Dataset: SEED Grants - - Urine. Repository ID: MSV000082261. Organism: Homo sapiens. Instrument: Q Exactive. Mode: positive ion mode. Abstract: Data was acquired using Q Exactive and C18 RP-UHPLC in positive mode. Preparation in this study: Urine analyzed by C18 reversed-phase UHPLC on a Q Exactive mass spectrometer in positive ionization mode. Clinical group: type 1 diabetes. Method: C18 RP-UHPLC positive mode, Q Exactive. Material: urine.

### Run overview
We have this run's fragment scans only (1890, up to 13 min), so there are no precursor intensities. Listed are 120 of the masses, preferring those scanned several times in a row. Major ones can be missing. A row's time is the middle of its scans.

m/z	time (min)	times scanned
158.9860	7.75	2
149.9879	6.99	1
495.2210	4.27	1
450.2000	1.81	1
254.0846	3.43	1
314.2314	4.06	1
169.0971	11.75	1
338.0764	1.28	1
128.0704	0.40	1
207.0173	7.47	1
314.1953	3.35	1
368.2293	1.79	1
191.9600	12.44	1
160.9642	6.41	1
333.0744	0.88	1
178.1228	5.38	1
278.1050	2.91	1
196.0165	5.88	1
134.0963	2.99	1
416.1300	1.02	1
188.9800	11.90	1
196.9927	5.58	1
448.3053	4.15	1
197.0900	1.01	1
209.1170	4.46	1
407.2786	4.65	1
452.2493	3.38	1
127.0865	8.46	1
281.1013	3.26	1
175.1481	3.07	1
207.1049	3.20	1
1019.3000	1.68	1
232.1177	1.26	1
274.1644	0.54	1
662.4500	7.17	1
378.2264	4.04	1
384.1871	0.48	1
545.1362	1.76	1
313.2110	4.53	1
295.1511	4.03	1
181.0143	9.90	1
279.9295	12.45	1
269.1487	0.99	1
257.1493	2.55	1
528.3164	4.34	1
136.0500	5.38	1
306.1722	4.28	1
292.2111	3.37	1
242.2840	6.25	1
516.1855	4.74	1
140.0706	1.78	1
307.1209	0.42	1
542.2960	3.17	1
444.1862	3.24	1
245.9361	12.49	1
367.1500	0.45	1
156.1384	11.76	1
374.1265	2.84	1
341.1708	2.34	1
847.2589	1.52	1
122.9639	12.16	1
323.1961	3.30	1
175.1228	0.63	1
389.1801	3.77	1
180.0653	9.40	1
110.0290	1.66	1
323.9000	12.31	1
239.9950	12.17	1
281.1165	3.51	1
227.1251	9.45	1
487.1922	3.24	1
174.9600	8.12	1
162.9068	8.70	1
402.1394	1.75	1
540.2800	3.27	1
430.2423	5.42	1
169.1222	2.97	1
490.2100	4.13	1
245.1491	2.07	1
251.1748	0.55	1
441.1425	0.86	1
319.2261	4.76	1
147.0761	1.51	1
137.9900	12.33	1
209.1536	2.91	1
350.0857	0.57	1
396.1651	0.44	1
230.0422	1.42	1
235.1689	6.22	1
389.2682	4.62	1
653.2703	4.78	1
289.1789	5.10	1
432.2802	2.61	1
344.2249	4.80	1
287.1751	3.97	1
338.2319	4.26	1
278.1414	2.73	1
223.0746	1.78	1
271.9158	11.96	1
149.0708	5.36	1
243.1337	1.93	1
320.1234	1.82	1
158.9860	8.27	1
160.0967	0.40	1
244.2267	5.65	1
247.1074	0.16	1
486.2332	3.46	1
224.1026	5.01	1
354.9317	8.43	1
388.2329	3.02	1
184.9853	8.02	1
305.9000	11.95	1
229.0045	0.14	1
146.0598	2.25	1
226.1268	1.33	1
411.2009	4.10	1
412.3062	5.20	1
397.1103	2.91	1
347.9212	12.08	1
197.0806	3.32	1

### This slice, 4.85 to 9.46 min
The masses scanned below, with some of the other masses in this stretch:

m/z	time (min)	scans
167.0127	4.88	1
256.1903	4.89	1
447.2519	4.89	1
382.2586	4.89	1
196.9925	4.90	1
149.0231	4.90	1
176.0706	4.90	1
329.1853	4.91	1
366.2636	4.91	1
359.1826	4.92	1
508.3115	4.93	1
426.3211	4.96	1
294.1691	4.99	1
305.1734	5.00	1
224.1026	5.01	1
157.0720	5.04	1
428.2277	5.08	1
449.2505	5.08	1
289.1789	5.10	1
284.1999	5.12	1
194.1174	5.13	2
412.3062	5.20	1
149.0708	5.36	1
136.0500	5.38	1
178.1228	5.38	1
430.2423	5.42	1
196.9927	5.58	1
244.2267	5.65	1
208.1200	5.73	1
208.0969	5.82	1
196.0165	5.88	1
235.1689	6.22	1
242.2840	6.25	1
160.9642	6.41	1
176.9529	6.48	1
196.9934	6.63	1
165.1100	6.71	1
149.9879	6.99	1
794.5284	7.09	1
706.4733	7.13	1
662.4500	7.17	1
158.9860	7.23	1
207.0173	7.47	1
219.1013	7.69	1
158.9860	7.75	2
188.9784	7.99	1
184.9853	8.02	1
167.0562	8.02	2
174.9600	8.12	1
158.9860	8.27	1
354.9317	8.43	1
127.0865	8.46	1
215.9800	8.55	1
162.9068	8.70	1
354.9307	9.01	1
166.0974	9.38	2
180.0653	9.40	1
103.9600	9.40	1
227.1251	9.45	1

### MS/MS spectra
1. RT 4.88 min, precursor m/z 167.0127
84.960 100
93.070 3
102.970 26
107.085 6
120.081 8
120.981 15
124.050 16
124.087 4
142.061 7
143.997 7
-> Reads as inorganic or metal-containing ion. This scan alone may not settle the call.

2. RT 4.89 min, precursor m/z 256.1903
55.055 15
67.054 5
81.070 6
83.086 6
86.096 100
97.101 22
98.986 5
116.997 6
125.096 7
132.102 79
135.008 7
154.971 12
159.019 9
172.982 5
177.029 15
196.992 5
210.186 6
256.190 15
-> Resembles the [M+H-H2O]+ spectrum of 3-hydroxylauroyl leucine (CCCCCCCCCC(O)CC(=O)NC(CC(C)C)C(=O)O, m/z 312.2533); the precursor differs by -C4H8. 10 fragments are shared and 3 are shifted. Ion formula C14H26NO3+. Treat the relationship as a lead only.
Peaks: 55.055: C4H7+; 67.054: C5H7+; 81.070: C6H9+; 83.086: C6H11+; 86.096: C5H12N+; 97.101: C7H13+; 125.096: C8H13O+; 132.102: C6H14NO2+; 210.186: C13H24NO+; 256.190: C14H26NO3+ (precursor)

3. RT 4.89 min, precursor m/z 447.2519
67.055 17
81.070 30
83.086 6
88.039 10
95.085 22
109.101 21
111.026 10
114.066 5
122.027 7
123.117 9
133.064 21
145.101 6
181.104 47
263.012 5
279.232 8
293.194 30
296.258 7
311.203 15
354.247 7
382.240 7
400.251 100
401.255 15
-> C21H39N2O6S+; most likely C21H38N2O6S as [M+H]+. No structure assigned.
Peaks: 67.055: C5H7+; 81.070: C6H9+; 83.086: C6H11+; 88.039: C3H6NO2+; 95.085: C7H11+; 109.101: C8H13+; 111.026: C6H7S+; 122.027: C3H8NO2S+; 123.117: C9H15+; 133.064: C9H9O+; 145.101: C11H13+; 181.104: C11H17S+; 279.232: C18H31O2+; 296.258: C18H34NO2+; 311.203: C18H31O2S+; 354.247: C20H36NO2S+
Candidates for C21H38N2O6S [M+H]+, with the chance of each: 10-cys-9-nitro-octadecenoic acid, CCCCCCC=CC(SCC(N)C(=O)O)C(CCCCCCCC(=O)O)[N+](=O)[O-] 15%; 12-cys-9-nitro-octadecenoic acid, CCCCCCC(CC=C(CCCCCCCC(=O)O)[N+](=O)[O-])SCC(N)C(=O)O 9%; 9-Cys-12-nitro-octadecenoic acid, CCCCCCC(=CCC(CCCCCCCC(=O)O)SCC(N)C(=O)O)[N+](=O)[O-] 7%; 11-cys-12-nitro-octadecenoic acid, CCCCCCC(C(C=CCCCCCCCC(=O)O)SCC(N)C(=O)O)[N+](=O)[O-] 5%; other 64%

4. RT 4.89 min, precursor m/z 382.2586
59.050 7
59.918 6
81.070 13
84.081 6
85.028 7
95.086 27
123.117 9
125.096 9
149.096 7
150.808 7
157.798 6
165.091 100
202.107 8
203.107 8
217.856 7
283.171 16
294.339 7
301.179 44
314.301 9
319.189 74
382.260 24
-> Composition C21H36NO5+; not identified further.
Peaks: 59.050: C3H7O+; 81.070: C6H9+; 85.028: C4H5O2+; 95.086: C7H11+; 123.117: C9H15+; 125.096: C8H13O+; 149.096: C10H13O+; 165.091: C10H13O2+; 202.107: C9H16NO4+; 203.107: C13H15O2+; 283.171: C19H23O2+; 301.179: C19H25O3+; 319.189: C19H27O4+; 382.260: C21H36NO5+ (precursor)

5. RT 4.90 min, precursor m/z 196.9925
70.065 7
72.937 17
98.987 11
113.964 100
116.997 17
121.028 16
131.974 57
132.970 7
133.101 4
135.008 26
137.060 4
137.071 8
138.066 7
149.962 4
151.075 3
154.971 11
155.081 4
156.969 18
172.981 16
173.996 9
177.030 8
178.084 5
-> Reads as inorganic or metal-containing ion.

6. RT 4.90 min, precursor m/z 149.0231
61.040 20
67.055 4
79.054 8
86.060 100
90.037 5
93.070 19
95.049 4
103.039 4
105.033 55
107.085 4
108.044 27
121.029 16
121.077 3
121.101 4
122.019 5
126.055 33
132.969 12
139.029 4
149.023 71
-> Tentative composition C8H5O3+. This scan alone may not settle the call.

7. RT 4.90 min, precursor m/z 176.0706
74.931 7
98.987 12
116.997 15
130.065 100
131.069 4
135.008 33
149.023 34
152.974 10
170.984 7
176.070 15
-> [M+H]+ of C10H9NO2; best candidate, uncertain: Indole-3-acetic acid, O=C(O)Cc1c[nH]c2ccccc12.
Peaks: 130.065: C9H8N+; 176.070: C10H10NO2+ (precursor)
Candidates for C10H9NO2 [M+H]+, with the chance of each: Indole-3-acetic acid, O=C(O)Cc1c[nH]c2ccccc12 54%; other 46%

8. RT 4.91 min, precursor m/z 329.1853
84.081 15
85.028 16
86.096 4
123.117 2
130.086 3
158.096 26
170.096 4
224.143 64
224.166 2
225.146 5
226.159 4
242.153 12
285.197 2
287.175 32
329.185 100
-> C19H25N2O3+; most likely C19H24N2O3 as [M+H]+. No structure assigned. Likely class: Carboxylic acids and derivatives.
Peaks: 84.081: C5H10N+; 85.028: C4H5O2+; 86.096: C5H12N+; 158.096: C11H12N+; 170.096: C12H12N+; 224.143: C16H18N+; 226.159: C16H20N+; 242.153: C16H20NO+; 287.175: C17H23N2O2+; 329.185: C19H25N2O3+ (precursor)

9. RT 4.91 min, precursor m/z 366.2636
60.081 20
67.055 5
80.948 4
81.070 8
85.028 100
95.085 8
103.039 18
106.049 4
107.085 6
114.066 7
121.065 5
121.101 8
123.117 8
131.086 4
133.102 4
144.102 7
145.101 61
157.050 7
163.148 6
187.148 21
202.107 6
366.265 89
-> Likely the lipid CAR 14:3 (C21H35NO4, [M+H]+).
Peaks: 60.081: C3H10N+; 67.055: C5H7+; 81.070: C6H9+; 85.028: C4H5O2+; 95.085: C7H11+; 103.039: C4H7O3+; 106.049: C3H8NO3+; 107.085: C8H11+; 121.065: C8H9O+; 121.101: C9H13+; 123.117: C9H15+; 144.102: C7H14NO2+; 145.101: C11H13+; 157.050: C7H9O4+; 163.148: C12H19+; 187.148: C14H19+; 202.107: C9H16NO4+; 366.265: C21H36NO4+ (precursor)

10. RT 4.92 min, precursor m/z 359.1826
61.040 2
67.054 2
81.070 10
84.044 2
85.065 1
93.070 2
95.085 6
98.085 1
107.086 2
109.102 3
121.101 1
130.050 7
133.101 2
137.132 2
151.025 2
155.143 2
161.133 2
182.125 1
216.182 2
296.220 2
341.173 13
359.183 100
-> C19H28NaO5+; most likely C19H28O5 as [M+Na]+. No structure assigned.
Peaks: 67.054: C5H7+; 81.070: C6H9+; 85.065: C5H9O+; 93.070: C7H9+; 95.085: C7H11+; 107.086: C8H11+; 109.102: C8H13+; 121.101: C9H13+; 133.101: C10H13+; 137.132: C10H17+; 155.143: C10H19O+; 161.133: C12H17+; 341.173: C19H26NaO4+; 359.183: C19H28NaO5+ (precursor)

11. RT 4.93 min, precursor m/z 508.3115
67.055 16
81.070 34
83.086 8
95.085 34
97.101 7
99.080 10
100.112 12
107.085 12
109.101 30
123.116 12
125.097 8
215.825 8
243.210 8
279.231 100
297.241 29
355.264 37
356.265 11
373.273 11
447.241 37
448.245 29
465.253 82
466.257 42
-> C24H46NO10+; most likely C24H42O10 as [M+NH4]+. No structure assigned. Likely class: Fatty Acyls. This scan alone may not settle the call.
Peaks: 67.055: C5H7+; 81.070: C6H9+; 83.086: C6H11+; 95.085: C7H11+; 97.101: C7H13+; 99.080: C6H11O+; 107.085: C8H11+; 109.101: C8H13+; 123.116: C9H15+; 125.097: C8H13O+; 243.210: C18H27+; 279.231: C18H31O2+; 297.241: C18H33O3+
Candidates for C24H42O10 [M+NH4]+, with the chance of each: 12-Hydroxy-13-O-glucuronoside-octadec-9Z-enoate, CCCCCC(O)C(CC=CCCCCCCCC(=O)O)OC1OC(C(=O)O)C(O)C(O)C1O 9%; 12-O-Glucuronoside-13-hydroxyoctadec-9Z-enoate, CCCCCC(OC1OC(C(=O)O)C(O)C(O)C1O)C(O)CC=CCCCCCCCC(=O)O 9%; 9-Hydroxy-10-O-glucuronoside-12Z-octadecenoate, CCCCCC=CCC(OC1OC(C(=O)O)C(O)C(O)C1O)C(O)CCCCCCCC(=O)O 5%; 10-Hydroxy-octadec-12Z-enoate-9-glucuronide, CCCCCC=CCC(O)C(CCCCCCCC(=O)O)OC1OC(C(=O)O)C(O)C(O)C1O 4%; other 73%

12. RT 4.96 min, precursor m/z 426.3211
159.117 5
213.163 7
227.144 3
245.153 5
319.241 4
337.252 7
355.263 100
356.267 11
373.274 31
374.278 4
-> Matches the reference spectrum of cholic acid. Formula C24H40O5, ion [M+NH4]+, structure CC(CCC(=O)O)C1CCC2C3C(O)CC4CC(O)CCC4(C)C3CC(O)C12C. Isomers are not excluded. Belongs to Lipids and lipid-like molecules / Steroids and steroid derivatives.
Peaks: 159.117: C12H15+; 213.163: C16H21+; 227.144: C16H19O+; 337.252: C24H33O+; 355.263: C24H35O2+; 373.274: C24H37O3+

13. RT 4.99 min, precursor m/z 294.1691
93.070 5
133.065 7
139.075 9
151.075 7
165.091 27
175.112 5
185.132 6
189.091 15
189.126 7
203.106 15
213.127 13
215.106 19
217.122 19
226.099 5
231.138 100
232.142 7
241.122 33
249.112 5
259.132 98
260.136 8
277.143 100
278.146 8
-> C16H24NO4+; most likely C16H20O4 as [M+NH4]+. No structure assigned.
Peaks: 93.070: C7H9+; 133.065: C9H9O+; 139.075: C8H11O2+; 151.075: C9H11O2+; 165.091: C10H13O2+; 175.112: C12H15O+; 185.132: C14H17+; 189.091: C12H13O2+; 203.106: C13H15O2+; 213.127: C15H17O+; 215.106: C14H15O2+; 217.122: C14H17O2+; 231.138: C15H19O2+; 241.122: C16H17O2+; 249.112: C14H17O4+; 259.132: C16H19O3+; 277.143: C16H21O4+
Candidates for C16H20O4 [M+NH4]+, with the chance of each: CC1=C(C)C(=O)C(CCC2(C)CCC(=O)O2)=C(C)C1=O 24%; CC(=CCC1=C(C)C(=O)C(C)=C(C)C1=O)CCC(=O)O 16%; other 60%

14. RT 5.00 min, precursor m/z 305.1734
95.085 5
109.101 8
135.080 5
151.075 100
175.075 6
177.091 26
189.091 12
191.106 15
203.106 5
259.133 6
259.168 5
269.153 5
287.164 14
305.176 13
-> Composition C18H25O4+; not identified further. Likely class: Benzopyrans.
Peaks: 95.085: C7H11+; 109.101: C8H13+; 135.080: C9H11O+; 151.075: C9H11O2+; 175.075: C11H11O2+; 177.091: C11H13O2+; 189.091: C12H13O2+; 191.106: C12H15O2+; 203.106: C13H15O2+; 259.133: C16H19O3+; 259.168: C17H23O2+; 269.153: C18H21O2+; 287.164: C18H23O3+; 305.176: C18H25O4+ (precursor)

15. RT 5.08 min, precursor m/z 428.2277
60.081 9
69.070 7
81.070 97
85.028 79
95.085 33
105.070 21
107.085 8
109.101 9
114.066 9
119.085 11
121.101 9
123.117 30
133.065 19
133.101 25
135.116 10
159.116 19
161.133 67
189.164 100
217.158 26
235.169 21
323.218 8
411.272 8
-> C21H34NO8+; most likely C21H30O8 as [M+NH4]+. No structure assigned.
Peaks: 69.070: C5H9+; 81.070: C6H9+; 85.028: C4H5O2+; 95.085: C7H11+; 105.070: C8H9+; 107.085: C8H11+; 109.101: C8H13+; 119.085: C9H11+; 121.101: C9H13+; 123.117: C9H15+; 133.065: C9H9O+; 133.101: C10H13+; 135.116: C10H15+; 159.116: C12H15+; 161.133: C12H17+; 189.164: C14H21+; 217.158: C15H21O+; 235.169: C15H23O2+

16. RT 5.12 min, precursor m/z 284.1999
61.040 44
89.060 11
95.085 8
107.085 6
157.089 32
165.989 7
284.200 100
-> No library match. Formula: undetermined. By mass alone: 107.085 C8H11+, 95.085 C7H11+.

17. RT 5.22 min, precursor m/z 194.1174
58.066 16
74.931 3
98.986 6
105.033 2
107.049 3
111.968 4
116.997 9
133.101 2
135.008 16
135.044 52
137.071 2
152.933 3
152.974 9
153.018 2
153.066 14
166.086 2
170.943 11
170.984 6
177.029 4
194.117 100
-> Composition C11H16NO2+; not identified further.

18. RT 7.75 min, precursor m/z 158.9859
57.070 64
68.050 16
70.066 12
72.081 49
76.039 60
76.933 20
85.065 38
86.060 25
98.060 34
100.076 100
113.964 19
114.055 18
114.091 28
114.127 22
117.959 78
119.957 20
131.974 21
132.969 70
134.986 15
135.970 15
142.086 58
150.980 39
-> Reads as inorganic or metal-containing ion. This scan alone may not settle the call.

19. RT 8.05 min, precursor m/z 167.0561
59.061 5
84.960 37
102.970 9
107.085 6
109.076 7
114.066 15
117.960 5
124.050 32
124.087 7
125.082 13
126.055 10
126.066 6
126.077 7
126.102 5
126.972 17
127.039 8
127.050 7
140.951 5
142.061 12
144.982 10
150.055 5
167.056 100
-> C6H7N4O2+; most likely C6H6N4O2 as [M+H]+. No structure assigned.

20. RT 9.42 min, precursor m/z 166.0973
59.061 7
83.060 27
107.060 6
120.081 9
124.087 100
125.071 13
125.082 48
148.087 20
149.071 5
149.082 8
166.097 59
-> C8H12N3O+; most likely C8H11N3O as [M+H]+. No structure assigned.
Peaks: 59.061: C2H7N2+; 83.060: C4H7N2+; 107.060: C6H7N2+; 124.087: C6H10N3+; 125.071: C6H9N2O+; 148.087: C8H10N3+; 149.071: C8H9N2O+; 166.097: C8H12N3O+ (precursor)
Candidates for C8H11N3O [M+H]+, with the chance of each: N-(2,5-dimethylpyrimidin-4-yl)acetamide, CC(=O)Nc1nc(C)ncc1C (in silico) 9%; CC(=O)Nc1cnc(C)nc1C (in silico) 4%; CC(=O)Nc1nc(C)cnc1C (in silico) 4%; other 83%

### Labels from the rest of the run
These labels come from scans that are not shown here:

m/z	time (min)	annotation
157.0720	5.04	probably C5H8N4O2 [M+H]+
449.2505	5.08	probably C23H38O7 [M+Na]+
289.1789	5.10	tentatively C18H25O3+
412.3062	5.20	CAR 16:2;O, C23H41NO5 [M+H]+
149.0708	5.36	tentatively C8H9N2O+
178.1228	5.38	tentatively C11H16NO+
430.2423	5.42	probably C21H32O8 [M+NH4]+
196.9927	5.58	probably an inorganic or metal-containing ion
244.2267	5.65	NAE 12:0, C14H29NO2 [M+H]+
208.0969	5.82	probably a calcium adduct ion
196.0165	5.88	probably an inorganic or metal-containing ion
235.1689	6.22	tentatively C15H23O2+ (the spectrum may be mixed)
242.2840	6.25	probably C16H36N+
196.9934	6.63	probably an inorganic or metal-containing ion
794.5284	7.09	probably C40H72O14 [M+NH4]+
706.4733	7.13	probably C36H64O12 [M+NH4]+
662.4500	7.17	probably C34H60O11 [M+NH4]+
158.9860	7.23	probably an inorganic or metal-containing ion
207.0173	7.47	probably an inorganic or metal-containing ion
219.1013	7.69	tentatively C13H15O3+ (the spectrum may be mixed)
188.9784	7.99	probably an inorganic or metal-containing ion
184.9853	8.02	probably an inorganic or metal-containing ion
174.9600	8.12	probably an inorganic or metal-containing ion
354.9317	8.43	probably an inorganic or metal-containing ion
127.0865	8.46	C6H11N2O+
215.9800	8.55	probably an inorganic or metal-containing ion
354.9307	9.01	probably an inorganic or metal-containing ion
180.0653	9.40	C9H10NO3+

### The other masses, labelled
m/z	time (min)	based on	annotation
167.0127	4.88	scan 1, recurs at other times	probably an inorganic or metal-containing ion (perhaps background, or a peak's tail)
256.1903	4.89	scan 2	C14H26NO3+
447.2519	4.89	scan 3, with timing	probably C21H38N2O6S [M+H]+, though it may just be [M+K]+ of the molecule that gives 426.3211 (putatively cholic acid)
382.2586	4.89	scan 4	C21H36NO5+
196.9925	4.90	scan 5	probably an inorganic or metal-containing ion
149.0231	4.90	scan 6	tentatively C8H5O3+
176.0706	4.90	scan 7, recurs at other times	tentatively Indole-3-acetic acid, C10H9NO2 [M+H]+ (perhaps background, or a peak's tail)
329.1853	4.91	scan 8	probably C19H24N2O3 [M+H]+
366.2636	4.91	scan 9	likely CAR 14:3, C21H35NO4 [M+H]+
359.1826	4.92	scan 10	probably C19H28O5 [M+Na]+
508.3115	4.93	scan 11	probably C24H42O10 [M+NH4]+
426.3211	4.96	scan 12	putatively cholic acid, C24H40O5 [M+NH4]+
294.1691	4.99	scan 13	probably C16H20O4 [M+NH4]+
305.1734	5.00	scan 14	C18H25O4+
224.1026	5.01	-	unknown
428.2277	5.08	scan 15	probably C21H30O8 [M+NH4]+
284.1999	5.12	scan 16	unknown
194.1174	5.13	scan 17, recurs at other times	probably C11H16NO2+ (perhaps background, or a peak's tail)
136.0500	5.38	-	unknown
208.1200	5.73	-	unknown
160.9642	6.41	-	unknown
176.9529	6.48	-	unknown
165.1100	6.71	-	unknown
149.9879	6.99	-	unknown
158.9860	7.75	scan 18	probably an inorganic or metal-containing ion
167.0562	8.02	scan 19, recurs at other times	probably C6H6N4O2 [M+H]+ (perhaps background, or a peak's tail)
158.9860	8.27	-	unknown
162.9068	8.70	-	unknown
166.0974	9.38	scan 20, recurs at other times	probably C8H11N3O [M+H]+ (perhaps background, or a peak's tail)
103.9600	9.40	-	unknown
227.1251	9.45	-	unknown